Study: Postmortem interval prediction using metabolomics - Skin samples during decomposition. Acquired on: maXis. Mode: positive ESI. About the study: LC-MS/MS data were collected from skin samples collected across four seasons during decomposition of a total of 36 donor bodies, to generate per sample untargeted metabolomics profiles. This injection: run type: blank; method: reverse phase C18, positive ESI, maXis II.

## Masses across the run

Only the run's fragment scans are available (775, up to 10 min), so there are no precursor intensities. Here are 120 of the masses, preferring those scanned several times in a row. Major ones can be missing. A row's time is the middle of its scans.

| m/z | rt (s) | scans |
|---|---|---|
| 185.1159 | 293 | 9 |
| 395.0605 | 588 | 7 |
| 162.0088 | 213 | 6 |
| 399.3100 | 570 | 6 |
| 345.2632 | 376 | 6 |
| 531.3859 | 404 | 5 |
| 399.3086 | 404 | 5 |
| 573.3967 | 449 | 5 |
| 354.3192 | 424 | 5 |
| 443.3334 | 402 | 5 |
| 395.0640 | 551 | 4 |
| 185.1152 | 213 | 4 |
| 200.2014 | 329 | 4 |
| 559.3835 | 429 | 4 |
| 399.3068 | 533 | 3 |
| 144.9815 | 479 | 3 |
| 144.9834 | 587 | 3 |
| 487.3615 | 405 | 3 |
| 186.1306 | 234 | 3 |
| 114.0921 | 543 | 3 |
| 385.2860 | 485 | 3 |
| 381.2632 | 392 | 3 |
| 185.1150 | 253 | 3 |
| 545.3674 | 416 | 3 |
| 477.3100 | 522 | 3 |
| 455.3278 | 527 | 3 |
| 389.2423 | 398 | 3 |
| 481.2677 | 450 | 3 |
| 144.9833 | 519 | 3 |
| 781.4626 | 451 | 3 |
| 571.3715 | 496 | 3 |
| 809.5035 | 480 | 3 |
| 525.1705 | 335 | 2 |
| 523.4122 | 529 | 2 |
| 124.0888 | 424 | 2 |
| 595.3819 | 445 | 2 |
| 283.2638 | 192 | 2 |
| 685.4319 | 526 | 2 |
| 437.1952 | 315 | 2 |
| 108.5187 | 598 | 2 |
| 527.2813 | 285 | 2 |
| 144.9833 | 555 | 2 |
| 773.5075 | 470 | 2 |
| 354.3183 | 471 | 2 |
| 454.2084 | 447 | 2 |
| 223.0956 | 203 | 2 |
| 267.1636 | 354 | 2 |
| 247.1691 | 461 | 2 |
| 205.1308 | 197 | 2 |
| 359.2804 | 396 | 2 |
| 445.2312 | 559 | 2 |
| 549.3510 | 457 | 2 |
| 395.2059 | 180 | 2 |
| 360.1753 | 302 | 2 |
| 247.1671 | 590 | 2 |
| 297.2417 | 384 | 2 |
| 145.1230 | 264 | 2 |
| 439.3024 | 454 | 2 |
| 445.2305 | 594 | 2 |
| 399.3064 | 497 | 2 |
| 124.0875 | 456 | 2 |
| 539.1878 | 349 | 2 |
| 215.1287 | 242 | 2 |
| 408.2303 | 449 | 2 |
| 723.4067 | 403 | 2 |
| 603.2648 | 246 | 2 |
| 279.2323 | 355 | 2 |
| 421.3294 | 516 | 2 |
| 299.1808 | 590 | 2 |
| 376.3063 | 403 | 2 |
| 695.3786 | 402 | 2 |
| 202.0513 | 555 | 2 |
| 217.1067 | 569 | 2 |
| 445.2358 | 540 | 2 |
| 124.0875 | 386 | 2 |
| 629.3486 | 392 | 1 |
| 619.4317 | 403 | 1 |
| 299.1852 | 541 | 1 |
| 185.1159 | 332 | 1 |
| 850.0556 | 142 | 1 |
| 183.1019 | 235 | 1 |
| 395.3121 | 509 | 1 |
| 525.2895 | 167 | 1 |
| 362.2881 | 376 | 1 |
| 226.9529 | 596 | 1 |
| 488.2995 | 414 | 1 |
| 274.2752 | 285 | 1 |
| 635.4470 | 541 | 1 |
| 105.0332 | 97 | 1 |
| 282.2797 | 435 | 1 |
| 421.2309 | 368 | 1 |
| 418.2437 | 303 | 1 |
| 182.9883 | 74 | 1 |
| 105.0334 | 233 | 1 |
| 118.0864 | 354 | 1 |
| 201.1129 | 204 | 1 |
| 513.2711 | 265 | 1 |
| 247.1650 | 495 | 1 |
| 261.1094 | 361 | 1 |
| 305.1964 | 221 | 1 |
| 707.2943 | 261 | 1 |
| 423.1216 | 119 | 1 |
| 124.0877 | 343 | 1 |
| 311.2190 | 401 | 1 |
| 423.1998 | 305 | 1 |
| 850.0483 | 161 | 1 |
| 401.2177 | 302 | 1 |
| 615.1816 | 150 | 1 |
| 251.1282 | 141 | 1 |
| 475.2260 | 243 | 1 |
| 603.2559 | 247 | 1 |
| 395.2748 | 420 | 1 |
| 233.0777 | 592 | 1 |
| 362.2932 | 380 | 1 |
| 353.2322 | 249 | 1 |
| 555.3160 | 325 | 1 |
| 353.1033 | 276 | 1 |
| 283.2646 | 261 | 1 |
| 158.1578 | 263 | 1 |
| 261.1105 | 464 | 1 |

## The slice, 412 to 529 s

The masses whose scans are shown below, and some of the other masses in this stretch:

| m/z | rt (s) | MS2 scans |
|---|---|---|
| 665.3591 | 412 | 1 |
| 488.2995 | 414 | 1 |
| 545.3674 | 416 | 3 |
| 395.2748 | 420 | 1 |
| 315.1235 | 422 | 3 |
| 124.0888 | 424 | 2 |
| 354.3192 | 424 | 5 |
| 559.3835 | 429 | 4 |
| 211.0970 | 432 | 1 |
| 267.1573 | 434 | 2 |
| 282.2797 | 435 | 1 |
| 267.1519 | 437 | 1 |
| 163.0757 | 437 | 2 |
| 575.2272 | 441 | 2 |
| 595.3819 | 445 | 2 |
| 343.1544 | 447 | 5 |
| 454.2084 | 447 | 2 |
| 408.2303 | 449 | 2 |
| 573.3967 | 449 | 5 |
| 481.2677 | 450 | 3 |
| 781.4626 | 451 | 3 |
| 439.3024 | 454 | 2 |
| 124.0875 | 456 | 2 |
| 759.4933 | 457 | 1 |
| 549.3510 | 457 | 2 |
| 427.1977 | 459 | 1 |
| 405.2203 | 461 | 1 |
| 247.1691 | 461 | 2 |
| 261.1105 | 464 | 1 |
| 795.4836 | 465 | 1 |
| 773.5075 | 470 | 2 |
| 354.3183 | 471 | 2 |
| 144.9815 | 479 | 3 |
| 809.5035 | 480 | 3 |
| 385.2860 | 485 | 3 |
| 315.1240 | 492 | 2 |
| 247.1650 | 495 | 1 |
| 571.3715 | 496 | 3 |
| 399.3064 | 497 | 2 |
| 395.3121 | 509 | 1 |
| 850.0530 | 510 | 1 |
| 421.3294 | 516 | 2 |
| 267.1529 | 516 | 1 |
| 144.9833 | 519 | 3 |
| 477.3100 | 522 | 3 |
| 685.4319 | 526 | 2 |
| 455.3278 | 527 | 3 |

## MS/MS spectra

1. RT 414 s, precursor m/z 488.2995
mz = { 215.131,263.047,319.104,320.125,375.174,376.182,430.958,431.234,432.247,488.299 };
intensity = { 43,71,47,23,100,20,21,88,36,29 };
Ion formula probably C29H44O4P+. The selected precursor is its M+1 isotope peak.

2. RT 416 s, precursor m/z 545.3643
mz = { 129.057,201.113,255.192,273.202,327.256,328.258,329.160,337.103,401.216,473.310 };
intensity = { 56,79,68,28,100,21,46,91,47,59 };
Ion formula probably C29H53O9+. Another ion of the same compound would help confirm this. Estimated probability 0.58.
Peak assignments:
- 201.113 C10H17O4+
- 327.256 C19H35O4+
- 329.160 C16H25O7+
- 401.216 C20H33O8+ (loss of C9H20O)
- 473.310 C25H45O8+ (loss of C4H8O)

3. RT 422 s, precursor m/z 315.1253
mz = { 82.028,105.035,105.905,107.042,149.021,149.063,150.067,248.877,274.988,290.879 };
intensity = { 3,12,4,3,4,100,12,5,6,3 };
Composition C18H19O5+; not identified further. This scan alone may not settle the call. Some main peaks are unassigned, so the spectrum may be mixed.

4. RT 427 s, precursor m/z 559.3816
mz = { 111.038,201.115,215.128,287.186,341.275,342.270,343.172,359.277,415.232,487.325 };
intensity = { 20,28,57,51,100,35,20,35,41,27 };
Ion formula probably C30H55O9+. This scan alone may not settle the call.

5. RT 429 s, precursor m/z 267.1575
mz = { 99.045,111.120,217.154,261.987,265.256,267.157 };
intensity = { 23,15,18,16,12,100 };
Ion formula probably C15H23O4+. This scan alone may not settle the call.

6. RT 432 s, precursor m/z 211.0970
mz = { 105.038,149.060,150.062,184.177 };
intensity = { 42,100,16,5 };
[M+H]+ of C11H14O4, probably 2-(2-Hydroxyethoxy)ethyl benzoate, O=C(OCCOCCO)c1ccccc1. Estimated probability 0.76. Likely class: Benzene and substituted derivatives. This scan alone may not settle the call.
Peak assignments:
- 149.060 C9H9O2+ (*CCOC(=O)c1ccccc1)
Ranked candidates for C11H14O4 [M+H]+:
- 2-(2-Hydroxyethoxy)ethyl benzoate, O=C(OCCOCCO)c1ccccc1: 0.76
- something else: 0.24

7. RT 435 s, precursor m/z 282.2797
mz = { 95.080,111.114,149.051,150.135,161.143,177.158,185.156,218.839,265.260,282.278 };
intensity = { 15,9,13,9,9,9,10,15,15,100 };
Ion formula probably C18H36NO+. This scan alone may not settle the call.

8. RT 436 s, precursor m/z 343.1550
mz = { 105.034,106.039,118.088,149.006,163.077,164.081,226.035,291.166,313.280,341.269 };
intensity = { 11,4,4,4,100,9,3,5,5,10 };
Tentatively Di(propylene glycol) dibenzoate, CC(COCC(C)OC(=O)c1ccccc1)OC(=O)c1ccccc1 (C20H22O5, [M+H]+). This scan alone may not settle the call. Estimated probability 0.59.
Peak assignments:
- 105.034 C7H5O+
- 163.077 C10H11O2+ (loss of C10H12O3)
Ranked candidates for C20H22O5 [M+H]+:
- Di(propylene glycol) dibenzoate, CC(COCC(C)OC(=O)c1ccccc1)OC(=O)c1ccccc1: 0.59
- 2-(2-benzoyloxypropoxy)propyl benzoate, CC(COC(=O)c1ccccc1)OCC(C)OC(=O)c1ccccc1: 0.08
- 3-(3-benzoyloxypropoxy)propyl benzoate, O=C(OCCCOCCCOC(=O)c1ccccc1)c1ccccc1: 0.06
- something else: 0.27

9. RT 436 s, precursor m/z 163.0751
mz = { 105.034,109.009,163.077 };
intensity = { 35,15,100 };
Composition C10H11O2+; not identified further. This scan alone may not settle the call. Estimated probability 0.98.
Peak assignments:
- 105.034 C7H5O+ (loss of C3H6O)
- 163.077 precursor
Ranked candidates for C10H10O2 [M+H]+:
- Allyl benzoate, C=CCOC(=O)c1ccccc1: 0.14
- Benzoylacetone, CC(=O)CC(=O)c1ccccc1: 0.11
- 1-hexa-1,3,5-triynoxybutan-2-ol, C#CC#CC#COCC(O)CC: 0.09
- 1-(7-methoxycyclohepta-1,3,4,6-tetraen-1-yl)ethanone, COC1=CC=C=CC=C1C(C)=O: 0.06
- 3-methyl-2,4-benzodioxepine, CC1OC=c2ccccc2=CO1: 0.05
- something else: 0.55

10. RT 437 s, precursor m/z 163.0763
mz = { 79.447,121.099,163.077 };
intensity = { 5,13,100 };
Ion formula probably C10H11O2+. This scan alone may not settle the call.

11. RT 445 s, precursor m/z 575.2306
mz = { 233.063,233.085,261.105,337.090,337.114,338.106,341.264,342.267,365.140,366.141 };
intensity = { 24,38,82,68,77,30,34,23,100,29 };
Ion formula probably C31H36NaO9+. This scan alone may not settle the call. Some main peaks are unassigned, so the spectrum may be mixed.

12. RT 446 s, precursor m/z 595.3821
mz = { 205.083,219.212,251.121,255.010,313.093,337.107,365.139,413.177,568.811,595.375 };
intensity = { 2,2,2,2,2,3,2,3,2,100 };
Ion formula probably C31H56NaO9+. Another ion of the same compound would help confirm this.

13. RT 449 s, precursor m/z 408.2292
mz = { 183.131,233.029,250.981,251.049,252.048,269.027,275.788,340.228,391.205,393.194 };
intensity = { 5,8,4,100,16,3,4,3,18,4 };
Tentatively Isodecyl diphenyl phosphate, CC(C)CCCCCCCOP(=O)(Oc1ccccc1)Oc1ccccc1 (C22H31O4P, [M+NH4]+). This scan alone may not settle the call. Estimated probability 0.53.
Peak assignments:
- 251.049 C12H12O4P+ (loss of C10H23N)
- 391.205 C22H32O4P+ (loss of NH3)
Ranked candidates for C22H31O4P [M+NH4]+:
- Isodecyl diphenyl phosphate, CC(C)CCCCCCCOP(=O)(Oc1ccccc1)Oc1ccccc1: 0.53
- something else: 0.47

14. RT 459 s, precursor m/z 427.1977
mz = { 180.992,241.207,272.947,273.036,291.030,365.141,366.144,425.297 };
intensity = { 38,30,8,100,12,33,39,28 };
Ion formula probably C23H33NaO4P+. Another ion of the same compound would help confirm this.

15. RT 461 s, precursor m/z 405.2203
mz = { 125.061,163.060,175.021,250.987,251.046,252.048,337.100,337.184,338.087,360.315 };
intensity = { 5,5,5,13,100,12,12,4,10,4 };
Ion formula probably C23H34O4P+. This scan alone may not settle the call. Estimated probability 0.72.
Peak assignments:
- 251.046 C12H12O4P+ (loss of C11H22)
Ranked candidates for C23H33O4P [M+H]+:
- CC(C)CCCCCCCCOP(=O)(Oc1ccccc1)Oc1ccccc1 (in silico): 0.10
- something else: 0.90

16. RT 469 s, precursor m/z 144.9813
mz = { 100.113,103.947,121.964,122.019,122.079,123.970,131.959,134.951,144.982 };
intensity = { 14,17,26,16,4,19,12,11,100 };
Reads as chromium adduct ion (CrC2H7NO3+). This scan alone may not settle the call. Estimated probability 0.74.

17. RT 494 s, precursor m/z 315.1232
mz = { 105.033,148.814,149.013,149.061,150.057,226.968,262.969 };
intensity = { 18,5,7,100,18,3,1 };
[M+H]+ of C18H18O5: Diethylene glycol dibenzoate, O=C(OCCOCCOC(=O)c1ccccc1)c1ccccc1, or an isomer much like it. Estimated probability 0.90.
Peak assignments:
- 105.033 C7H5O+
- 149.061 C9H9O2+ (loss of C9H10O3)
Ranked candidates for C18H18O5 [M+H]+:
- Diethylene glycol dibenzoate, O=C(OCCOCCOC(=O)c1ccccc1)c1ccccc1: 0.40
- something else: 0.60

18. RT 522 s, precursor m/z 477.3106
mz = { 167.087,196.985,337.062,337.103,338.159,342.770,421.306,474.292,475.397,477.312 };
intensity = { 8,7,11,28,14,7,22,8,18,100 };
Ion formula probably C26H47NaO4P+. Another ion of the same compound would help confirm this.

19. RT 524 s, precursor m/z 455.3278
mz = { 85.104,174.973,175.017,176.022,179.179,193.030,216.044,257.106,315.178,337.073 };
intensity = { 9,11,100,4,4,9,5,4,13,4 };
Ion formula probably C26H48O4P+. Estimated probability 0.79.
Peak assignments:
- 179.179 C13H23+
Ranked candidates for C26H47O4P [M+H]+:
- bis(8-methylnonyl) phenyl phosphate, CC(C)CCCCCCCOP(=O)(OCCCCCCCC(C)C)Oc1ccccc1: 0.15
- didecyl phenyl phosphate, CCCCCCCCCCOP(=O)(OCCCCCCCCCC)Oc1ccccc1: 0.08
- something else: 0.77

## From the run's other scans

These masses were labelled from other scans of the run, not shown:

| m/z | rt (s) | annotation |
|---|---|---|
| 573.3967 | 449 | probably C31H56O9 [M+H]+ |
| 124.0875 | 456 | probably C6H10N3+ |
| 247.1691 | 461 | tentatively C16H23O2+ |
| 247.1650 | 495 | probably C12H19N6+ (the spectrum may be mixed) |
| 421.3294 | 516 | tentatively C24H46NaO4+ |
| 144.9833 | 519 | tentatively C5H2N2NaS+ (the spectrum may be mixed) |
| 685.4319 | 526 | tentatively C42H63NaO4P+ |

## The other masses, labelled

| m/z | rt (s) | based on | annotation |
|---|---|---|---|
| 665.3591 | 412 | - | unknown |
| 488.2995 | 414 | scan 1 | perhaps an isotope peak of C29H44O4P+ |
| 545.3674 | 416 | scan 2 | tentatively C29H53O9+ |
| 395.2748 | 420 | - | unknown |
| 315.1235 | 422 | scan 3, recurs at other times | probably C18H19O5+ (the spectrum may be mixed) (perhaps background, or a peak's tail) |
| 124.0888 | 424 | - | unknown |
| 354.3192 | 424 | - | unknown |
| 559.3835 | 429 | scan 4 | tentatively C30H55O9+ |
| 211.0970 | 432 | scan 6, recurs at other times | likely 2-(2-Hydroxyethoxy)ethyl benzoate, C11H14O4 [M+H]+, usually a lab contaminant (perhaps background, or a peak's tail) |
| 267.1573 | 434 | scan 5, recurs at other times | tentatively C15H23O4+ (perhaps background, or a peak's tail) |
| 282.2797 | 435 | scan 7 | tentatively C18H36NO+ |
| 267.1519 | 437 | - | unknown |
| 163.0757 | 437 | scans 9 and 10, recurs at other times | probably C10H11O2+ (perhaps background, or a peak's tail) |
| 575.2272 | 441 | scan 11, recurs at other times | tentatively C31H36NaO9+ (the spectrum may be mixed) (perhaps background, or a peak's tail) |
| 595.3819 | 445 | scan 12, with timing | probably [M+Na]+ of the molecule that gives 573.3967 (C31H56O9) |
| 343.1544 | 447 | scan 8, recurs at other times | tentatively Di(propylene glycol) dibenzoate, C20H22O5 [M+H]+, usually a lab contaminant (perhaps background, or a peak's tail) |
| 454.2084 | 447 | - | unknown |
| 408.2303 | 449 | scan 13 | tentatively Isodecyl diphenyl phosphate, C22H31O4P [M+NH4]+, usually a lab contaminant |
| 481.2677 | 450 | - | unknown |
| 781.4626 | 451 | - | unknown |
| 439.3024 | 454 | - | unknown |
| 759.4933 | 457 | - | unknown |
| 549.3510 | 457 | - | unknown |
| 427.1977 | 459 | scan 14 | tentatively C23H33NaO4P+ |
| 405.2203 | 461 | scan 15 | tentatively C23H34O4P+ |
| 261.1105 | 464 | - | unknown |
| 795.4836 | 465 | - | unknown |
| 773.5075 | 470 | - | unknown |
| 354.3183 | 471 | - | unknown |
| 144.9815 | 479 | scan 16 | probably a chromium adduct ion |
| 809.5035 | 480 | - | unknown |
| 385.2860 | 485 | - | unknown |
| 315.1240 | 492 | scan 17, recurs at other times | Diethylene glycol dibenzoate or an isomer, C18H18O5 [M+H]+, usually a lab contaminant (perhaps background, or a peak's tail) |
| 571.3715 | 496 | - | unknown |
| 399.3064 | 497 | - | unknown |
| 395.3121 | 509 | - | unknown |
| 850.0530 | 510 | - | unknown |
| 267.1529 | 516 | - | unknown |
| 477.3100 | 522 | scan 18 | tentatively C26H47NaO4P+ |
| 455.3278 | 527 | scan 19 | tentatively C26H48O4P+ |

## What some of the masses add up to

- At 449 s, 2 masses probably come from one molecule, C31H56O9: 573.3967 [M+H]+ and 595.3819 [M+Na]+.